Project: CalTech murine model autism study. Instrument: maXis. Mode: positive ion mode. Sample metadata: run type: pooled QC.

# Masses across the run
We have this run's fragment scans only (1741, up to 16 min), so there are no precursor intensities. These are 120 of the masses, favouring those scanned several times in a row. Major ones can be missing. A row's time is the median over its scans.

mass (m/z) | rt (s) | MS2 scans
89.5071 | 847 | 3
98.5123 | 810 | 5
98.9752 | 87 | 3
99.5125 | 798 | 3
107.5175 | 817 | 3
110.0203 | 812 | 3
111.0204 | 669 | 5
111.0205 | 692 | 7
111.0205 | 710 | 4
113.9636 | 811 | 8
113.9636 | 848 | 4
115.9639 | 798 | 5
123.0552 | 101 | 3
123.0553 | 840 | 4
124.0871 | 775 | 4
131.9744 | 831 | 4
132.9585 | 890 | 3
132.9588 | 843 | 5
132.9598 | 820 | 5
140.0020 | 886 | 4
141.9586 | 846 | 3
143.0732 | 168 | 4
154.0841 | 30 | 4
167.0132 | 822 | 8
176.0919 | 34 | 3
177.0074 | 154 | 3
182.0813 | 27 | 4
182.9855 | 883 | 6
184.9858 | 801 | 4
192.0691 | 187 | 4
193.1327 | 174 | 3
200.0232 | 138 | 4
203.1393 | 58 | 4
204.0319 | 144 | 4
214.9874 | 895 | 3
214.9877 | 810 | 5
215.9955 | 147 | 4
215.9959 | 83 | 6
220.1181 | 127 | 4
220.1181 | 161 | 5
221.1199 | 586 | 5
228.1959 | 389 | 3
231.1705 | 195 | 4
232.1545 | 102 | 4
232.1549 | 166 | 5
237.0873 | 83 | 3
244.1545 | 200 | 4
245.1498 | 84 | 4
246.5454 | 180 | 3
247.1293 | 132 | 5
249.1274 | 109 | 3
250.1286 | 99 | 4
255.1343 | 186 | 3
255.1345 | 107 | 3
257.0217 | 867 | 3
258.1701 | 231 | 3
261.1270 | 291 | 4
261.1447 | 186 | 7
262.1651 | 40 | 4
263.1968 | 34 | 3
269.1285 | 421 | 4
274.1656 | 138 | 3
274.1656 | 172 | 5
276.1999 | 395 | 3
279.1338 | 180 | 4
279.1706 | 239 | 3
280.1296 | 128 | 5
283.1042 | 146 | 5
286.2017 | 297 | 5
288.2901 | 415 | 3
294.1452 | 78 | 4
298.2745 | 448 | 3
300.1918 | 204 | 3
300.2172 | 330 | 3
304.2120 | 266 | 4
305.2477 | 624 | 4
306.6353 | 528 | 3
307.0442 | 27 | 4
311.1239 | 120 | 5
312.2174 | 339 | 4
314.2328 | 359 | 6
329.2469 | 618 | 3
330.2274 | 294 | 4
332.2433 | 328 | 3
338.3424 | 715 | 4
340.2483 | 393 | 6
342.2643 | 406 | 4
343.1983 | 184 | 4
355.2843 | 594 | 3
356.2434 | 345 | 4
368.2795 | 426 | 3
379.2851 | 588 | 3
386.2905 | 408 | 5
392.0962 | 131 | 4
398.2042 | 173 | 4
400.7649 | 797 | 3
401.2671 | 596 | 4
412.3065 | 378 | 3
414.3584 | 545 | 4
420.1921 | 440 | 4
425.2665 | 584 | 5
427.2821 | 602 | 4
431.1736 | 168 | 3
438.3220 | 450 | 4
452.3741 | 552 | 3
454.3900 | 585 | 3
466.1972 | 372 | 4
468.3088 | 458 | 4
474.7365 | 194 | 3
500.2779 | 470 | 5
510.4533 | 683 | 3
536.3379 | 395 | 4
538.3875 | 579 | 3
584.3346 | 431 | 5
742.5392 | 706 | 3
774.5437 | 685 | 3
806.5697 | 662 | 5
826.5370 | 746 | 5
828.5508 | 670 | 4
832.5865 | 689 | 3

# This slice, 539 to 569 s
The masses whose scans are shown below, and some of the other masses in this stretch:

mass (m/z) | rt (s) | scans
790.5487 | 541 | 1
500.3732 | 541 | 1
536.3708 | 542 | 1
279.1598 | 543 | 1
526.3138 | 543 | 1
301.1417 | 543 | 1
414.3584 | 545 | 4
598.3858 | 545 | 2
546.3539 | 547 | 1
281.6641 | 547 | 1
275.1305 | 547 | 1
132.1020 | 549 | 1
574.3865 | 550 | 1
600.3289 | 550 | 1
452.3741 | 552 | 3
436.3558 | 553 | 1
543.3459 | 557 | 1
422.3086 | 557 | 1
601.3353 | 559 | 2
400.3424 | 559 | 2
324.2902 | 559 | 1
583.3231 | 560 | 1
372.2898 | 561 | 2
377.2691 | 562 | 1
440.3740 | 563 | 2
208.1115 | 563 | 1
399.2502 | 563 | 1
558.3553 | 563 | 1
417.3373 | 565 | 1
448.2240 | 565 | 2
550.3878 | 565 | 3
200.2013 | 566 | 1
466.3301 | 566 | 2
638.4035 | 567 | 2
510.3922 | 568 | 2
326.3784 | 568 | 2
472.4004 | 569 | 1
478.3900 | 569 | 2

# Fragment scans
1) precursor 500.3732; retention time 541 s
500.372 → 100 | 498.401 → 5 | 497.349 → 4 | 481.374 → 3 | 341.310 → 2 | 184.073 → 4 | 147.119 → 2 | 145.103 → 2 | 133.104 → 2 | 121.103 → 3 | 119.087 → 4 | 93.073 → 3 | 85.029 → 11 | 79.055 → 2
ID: By mass alone: 85.029 C4H5O2+, 79.055 C6H7+.

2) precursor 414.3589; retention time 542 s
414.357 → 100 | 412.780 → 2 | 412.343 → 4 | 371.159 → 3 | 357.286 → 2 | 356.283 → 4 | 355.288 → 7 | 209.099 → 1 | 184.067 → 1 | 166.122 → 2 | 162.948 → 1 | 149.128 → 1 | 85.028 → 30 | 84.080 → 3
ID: Best ion formula, uncertain: C24H48NO4+.
Annotated peaks: 84.080 = C5H10N+; 85.028 = C4H5O2+; 166.122 = C10H16NO+; 414.357 = C24H48NO4+ (precursor)

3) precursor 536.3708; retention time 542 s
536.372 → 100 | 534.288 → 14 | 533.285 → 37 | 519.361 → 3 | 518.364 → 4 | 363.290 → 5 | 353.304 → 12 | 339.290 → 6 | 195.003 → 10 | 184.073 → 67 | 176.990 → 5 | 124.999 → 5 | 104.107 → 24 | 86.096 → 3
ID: LPC 19:1, C27H54NO7P, [M+H]+; lysophosphatidylcholine by its class-specific fragments.
Annotated peaks: 86.096 = C5H12N+; 104.107 = C5H14NO+; 124.999 = C2H6O4P+; 184.073 = C5H15NO4P+; 339.290 = C21H39O3+; 353.304 = C22H41O3+; 536.372 = C27H55NO7P+ (precursor)

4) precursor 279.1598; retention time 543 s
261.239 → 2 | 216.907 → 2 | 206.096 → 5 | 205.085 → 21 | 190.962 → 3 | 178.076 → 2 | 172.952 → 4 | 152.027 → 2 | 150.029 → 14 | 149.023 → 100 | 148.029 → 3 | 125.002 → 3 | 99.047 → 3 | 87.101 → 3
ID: Likely formula C16H22O4 ([M+H]+, ion C16H23O4+). Class: Benzene and substituted derivatives. This scan alone may not settle the call.
Annotated peaks: 149.023 = C8H5O3+

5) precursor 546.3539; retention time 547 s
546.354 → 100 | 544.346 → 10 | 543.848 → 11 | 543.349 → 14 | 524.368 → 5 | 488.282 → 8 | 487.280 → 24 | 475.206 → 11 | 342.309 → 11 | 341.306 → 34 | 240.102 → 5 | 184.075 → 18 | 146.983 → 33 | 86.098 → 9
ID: Composition C26H54NNaO7P+; not identified further. This scan alone may not settle the call.

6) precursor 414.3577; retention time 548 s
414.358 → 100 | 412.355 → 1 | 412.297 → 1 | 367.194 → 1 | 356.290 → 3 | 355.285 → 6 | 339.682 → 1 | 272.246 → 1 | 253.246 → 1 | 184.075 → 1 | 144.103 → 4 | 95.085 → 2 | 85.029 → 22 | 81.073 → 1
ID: Level 3: CAR 17:0 | C24H47NO4 | [M+H]+. Branching and the place of the chain on the backbone are not determined.
Annotated peaks: 85.029 = C4H5O2+; 95.085 = C7H11+; 144.103 = C7H14NO2+; 355.285 = C21H39O4+; 414.358 = C24H48NO4+ (precursor)

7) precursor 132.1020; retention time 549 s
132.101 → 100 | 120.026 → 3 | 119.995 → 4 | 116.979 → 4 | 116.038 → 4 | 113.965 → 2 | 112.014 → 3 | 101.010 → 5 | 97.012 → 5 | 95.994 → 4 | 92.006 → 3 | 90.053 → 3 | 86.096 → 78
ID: Likely formula C6H13NO2 ([M+H]+, ion C6H14NO2+).
Candidates for C6H13NO2 [M+H]+, with the chance of each: 0.23 Leucine, CC(C)CC(N)C(=O)O; 0.04 Isoleucine, CCC(C)C(N)C(=O)O; 0.73 not listed
Annotated peaks: 86.096 = C5H12N+; 132.101 = C6H14NO2+ (precursor)

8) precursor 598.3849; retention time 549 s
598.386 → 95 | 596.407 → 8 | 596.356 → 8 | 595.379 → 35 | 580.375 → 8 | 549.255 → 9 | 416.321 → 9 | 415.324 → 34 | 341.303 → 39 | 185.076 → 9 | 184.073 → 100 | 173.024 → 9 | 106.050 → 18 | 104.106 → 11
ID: Best ion formula, uncertain: C30H58NNaO7P+.

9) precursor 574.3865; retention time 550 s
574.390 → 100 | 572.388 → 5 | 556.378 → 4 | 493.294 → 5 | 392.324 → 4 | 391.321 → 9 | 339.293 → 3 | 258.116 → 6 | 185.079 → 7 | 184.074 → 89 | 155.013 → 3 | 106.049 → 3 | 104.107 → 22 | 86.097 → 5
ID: Lipid: LPC 22:3 (C30H56NO7P, [M+H]+).
Annotated peaks: 86.097 = C5H12N+; 104.107 = C5H14NO+; 184.074 = C5H15NO4P+; 391.321 = C25H43O3+; 556.378 = C30H55NO6P+

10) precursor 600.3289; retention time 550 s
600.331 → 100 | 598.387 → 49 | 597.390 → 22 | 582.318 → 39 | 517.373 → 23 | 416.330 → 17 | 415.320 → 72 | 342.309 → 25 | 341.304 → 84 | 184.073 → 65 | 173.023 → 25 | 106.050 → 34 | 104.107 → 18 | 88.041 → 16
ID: Best ion formula, uncertain: C30H51NO9P+.
Annotated peaks: 104.107 = C5H14NO+; 106.050 = C3H8NO3+; 184.073 = C5H15NO4P+; 415.320 = C27H43O3+; 416.330 = C23H47NO3P+; 582.318 = C30H49NO8P+; 600.331 = C30H51NO9P+ (precursor)

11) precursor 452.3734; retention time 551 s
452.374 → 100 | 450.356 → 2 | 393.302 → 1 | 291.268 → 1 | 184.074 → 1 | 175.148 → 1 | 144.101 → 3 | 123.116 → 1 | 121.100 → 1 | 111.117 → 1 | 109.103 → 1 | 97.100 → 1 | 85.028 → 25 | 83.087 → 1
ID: acylcarnitine; CAR 20:2; C27H49NO4; [M+H]+.
Annotated peaks: 85.028 = C4H5O2+; 97.100 = C7H13+; 452.374 = C27H50NO4+ (precursor)

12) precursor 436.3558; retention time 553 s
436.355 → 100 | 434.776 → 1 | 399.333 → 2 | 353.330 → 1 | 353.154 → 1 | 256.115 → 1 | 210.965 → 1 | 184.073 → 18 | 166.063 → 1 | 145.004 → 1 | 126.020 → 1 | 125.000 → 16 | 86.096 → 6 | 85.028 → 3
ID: Best ion formula, uncertain: C23H51NO4P+. Class: Organonitrogen compounds.
Candidates, with the chance of each: 0.20 2-[hydroxy(octadecoxy)phosphoryl]oxyethyl-trimethylazanium, CCCCCCCCCCCCCCCCCCOP(=O)([O-])OCC[N+](C)(C)C as [M+H]+; 0.06 CCCCCCCCCCCCCCCCC(C)OP(=O)(O)OCC[N+](C)(C)C as [M]+; 0.05 CCCCCCCCCCCCCCC(CCC)OP(=O)(O)OCC[N+](C)(C)C as [M]+; 0.69 not listed
Annotated peaks: 86.096 = C5H12N+; 125.000 = C2H6O4P+; 166.063 = C5H13NO3P+; 184.073 = C5H15NO4P+; 436.355 = C23H51NO4P+ (precursor)

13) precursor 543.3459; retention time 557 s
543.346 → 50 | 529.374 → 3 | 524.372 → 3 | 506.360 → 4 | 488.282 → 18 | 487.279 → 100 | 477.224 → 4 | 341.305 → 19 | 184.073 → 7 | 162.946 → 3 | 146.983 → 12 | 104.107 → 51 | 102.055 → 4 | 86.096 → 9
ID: By mass alone: 104.107 C5H14NO+, 86.096 C5H12N+. Possible markers: 104.107 (choline).

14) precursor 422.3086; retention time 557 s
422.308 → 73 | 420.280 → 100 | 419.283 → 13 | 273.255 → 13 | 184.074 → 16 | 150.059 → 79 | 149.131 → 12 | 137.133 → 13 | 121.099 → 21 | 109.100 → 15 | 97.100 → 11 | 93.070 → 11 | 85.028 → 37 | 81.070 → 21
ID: By mass alone: 137.133 C10H17+, 93.070 C7H9+, 81.070 C6H9+.

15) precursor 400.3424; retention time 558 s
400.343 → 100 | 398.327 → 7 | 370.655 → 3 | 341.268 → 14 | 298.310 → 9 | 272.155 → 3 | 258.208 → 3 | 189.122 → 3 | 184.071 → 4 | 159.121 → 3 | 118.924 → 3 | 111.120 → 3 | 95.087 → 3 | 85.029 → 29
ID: acylcarnitine; CAR 16:0; C23H45NO4; [M+H]+.
Annotated peaks: 85.029 = C4H5O2+; 95.087 = C7H11+; 298.310 = C19H40NO+; 341.268 = C20H37O4+; 400.343 = C23H46NO4+ (precursor)

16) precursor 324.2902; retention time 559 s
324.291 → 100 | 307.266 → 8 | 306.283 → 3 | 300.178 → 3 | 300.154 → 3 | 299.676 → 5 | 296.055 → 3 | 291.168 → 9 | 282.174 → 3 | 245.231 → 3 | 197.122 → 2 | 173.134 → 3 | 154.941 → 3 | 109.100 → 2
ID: Composition C20H38NO2+; not identified further.

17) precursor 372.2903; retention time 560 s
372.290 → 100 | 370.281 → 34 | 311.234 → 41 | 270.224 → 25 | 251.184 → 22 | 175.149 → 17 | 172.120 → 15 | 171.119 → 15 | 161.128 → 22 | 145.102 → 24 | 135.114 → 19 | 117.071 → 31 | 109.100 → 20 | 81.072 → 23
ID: Best ion formula, uncertain: C24H38NO2+.

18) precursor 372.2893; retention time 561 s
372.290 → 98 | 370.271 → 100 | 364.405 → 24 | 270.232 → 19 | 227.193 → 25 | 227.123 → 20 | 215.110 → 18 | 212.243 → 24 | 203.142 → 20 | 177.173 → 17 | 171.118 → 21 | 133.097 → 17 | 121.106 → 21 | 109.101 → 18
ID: By mass alone: 133.097 C5H13N2O2+, 109.101 C8H13+.

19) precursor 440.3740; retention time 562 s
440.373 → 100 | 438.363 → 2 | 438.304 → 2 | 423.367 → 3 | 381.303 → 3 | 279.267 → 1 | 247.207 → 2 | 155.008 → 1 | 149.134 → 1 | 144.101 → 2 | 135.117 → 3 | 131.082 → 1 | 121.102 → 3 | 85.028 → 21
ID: Lipid: CAR 19:1 (C26H49NO4, [M+H]+).
Annotated peaks: 85.028 = C4H5O2+; 135.117 = C10H15+; 440.373 = C26H50NO4+ (precursor)

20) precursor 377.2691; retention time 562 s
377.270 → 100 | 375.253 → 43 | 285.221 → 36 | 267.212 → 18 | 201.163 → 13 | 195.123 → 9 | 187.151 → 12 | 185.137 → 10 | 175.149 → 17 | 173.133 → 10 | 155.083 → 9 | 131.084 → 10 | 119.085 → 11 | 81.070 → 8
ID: Composition C23H37O4+; not identified further.

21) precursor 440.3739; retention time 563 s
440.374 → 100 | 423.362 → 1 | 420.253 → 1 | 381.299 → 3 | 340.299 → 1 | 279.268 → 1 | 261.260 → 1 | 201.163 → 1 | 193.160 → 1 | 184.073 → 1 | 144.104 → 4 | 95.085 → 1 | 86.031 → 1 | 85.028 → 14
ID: Best ion formula, uncertain: C26H50NO4+.
Annotated peaks: 85.028 = C4H5O2+; 193.160 = C13H21O+; 279.268 = C19H35O+; 340.299 = C24H38N+; 381.299 = C23H41O4+; 440.374 = C26H50NO4+ (precursor)

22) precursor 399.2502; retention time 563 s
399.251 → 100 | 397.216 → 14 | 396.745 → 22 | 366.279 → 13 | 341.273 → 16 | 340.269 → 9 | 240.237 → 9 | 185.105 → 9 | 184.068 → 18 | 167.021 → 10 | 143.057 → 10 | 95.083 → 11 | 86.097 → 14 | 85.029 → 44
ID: By mass alone: 85.029 C4H5O2+.

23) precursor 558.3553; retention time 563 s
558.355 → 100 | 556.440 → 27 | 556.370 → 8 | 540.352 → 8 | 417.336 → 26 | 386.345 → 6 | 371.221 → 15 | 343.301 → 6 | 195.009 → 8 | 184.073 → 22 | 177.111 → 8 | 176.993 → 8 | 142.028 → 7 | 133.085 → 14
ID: Best ion formula, uncertain: C29H53NO7P+.

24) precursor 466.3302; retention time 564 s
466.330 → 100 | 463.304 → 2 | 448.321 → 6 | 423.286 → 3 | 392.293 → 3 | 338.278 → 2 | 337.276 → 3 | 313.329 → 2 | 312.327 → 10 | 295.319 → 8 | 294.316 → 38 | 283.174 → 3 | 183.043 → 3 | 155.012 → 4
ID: Likely formula C23H48NO6P ([M+H]+, ion C23H49NO6P+). Class: Glycerophospholipids.
Candidates for C23H48NO6P [M+H]+, with the chance of each: 0.09 CCCCCCCCC=CCCCCCCCCNCCOP(=O)(O)OCC(O)CO (in silico); 0.91 not listed
Annotated peaks: 155.012 = C3H8O5P+; 294.316 = C20H40N+; 312.327 = C20H42NO+; 337.276 = C21H37O3+; 392.293 = C20H43NO4P+; 423.286 = C21H44O6P+; 448.321 = C23H47NO5P+; 466.330 = C23H49NO6P+ (precursor)

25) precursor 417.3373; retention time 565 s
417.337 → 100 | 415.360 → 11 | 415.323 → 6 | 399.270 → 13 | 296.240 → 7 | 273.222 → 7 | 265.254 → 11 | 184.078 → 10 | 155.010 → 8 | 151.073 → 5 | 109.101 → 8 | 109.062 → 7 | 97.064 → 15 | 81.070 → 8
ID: Best ion formula, uncertain: C27H45O3+.

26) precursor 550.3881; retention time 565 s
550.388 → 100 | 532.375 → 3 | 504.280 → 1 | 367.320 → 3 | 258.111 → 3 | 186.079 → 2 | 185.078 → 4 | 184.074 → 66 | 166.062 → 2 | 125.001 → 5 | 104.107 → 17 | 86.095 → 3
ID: lysophosphatidylcholine; LPC 20:1; C28H56NO7P; [M+H]+. The chain is known only by its carbons and double bonds.
Annotated peaks: 104.107 = C5H14NO+; 125.001 = C2H6O4P+; 184.074 = C5H15NO4P+; 258.111 = C8H21NO6P+; 367.320 = C23H43O3+; 532.375 = C28H55NO6P+; 550.388 = C28H57NO7P+ (precursor)

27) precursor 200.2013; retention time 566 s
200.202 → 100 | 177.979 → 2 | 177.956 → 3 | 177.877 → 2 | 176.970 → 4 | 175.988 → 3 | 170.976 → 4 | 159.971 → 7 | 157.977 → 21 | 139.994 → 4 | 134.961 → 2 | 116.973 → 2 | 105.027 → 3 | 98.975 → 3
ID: Best ion formula, uncertain: C12H26NO+.

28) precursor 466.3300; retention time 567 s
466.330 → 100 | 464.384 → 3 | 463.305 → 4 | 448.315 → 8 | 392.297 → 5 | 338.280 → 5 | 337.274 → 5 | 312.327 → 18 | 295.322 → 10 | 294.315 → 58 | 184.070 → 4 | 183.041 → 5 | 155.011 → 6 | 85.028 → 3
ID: Likely formula C23H48NO6P ([M+H]+, ion C23H49NO6P+).
Annotated peaks: 85.028 = C4H5O2+; 155.011 = C3H8O5P+; 183.041 = C5H12O5P+; 294.315 = C20H40N+; 312.327 = C20H42NO+; 337.274 = C21H37O3+; 466.330 = C23H49NO6P+ (precursor)

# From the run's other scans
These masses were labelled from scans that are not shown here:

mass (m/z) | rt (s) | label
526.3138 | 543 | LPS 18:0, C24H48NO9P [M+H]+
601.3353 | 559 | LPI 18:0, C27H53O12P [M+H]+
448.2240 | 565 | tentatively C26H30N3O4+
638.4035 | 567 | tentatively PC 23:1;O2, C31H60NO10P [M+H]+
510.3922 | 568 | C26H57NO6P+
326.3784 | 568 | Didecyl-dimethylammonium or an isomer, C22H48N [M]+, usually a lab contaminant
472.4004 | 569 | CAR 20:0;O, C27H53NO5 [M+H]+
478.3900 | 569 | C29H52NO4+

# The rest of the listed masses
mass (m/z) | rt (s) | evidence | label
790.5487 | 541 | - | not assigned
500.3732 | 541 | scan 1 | not assigned
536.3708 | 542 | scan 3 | LPC 19:1, C27H54NO7P [M+H]+
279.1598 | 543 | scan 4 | probably C16H22O4 [M+H]+
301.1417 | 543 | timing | probably [M+Na]+ of the molecule that gives 279.1598 (C16H22O4)
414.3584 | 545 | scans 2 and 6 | CAR 17:0, C24H47NO4 [M+H]+
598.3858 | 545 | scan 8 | tentatively C30H58NNaO7P+
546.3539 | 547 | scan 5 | probably C26H54NNaO7P+
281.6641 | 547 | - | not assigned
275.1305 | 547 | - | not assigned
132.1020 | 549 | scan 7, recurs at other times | probably C6H13NO2 [M+H]+ (perhaps background, or a peak's tail)
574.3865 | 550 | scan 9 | LPC 22:3, C30H56NO7P [M+H]+
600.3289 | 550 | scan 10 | tentatively C30H51NO9P+
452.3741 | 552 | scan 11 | CAR 20:2, C27H49NO4 [M+H]+
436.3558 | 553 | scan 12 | tentatively C23H51NO4P+
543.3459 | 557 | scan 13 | not assigned
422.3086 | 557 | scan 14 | not assigned
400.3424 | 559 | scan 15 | CAR 16:0, C23H45NO4 [M+H]+
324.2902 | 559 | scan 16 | probably C20H38NO2+
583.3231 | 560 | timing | probably [M+H-H2O]+ of the molecule that gives 601.3353 (LPI 18:0)
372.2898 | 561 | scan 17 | tentatively C24H38NO2+
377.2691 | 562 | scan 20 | probably C23H37O4+
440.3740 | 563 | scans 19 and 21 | CAR 19:1, C26H49NO4 [M+H]+
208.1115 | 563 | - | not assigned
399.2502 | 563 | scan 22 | not assigned
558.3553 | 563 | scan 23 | tentatively C29H53NO7P+
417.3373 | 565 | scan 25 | tentatively C27H45O3+
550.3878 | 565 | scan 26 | LPC 20:1, C28H56NO7P [M+H]+
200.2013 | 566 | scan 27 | tentatively C12H26NO+
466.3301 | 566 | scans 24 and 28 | probably C23H48NO6P [M+H]+

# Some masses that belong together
- At 543 s, 2 masses probably come from one molecule, C16H22O4: 279.1598 [M+H]+ and 301.1417 [M+Na]+.
- At 559 s, 2 masses probably come from one molecule, LPI 18:0 (C27H53O12P): 601.3353 [M+H]+ and 583.3231 [M+H-H2O]+.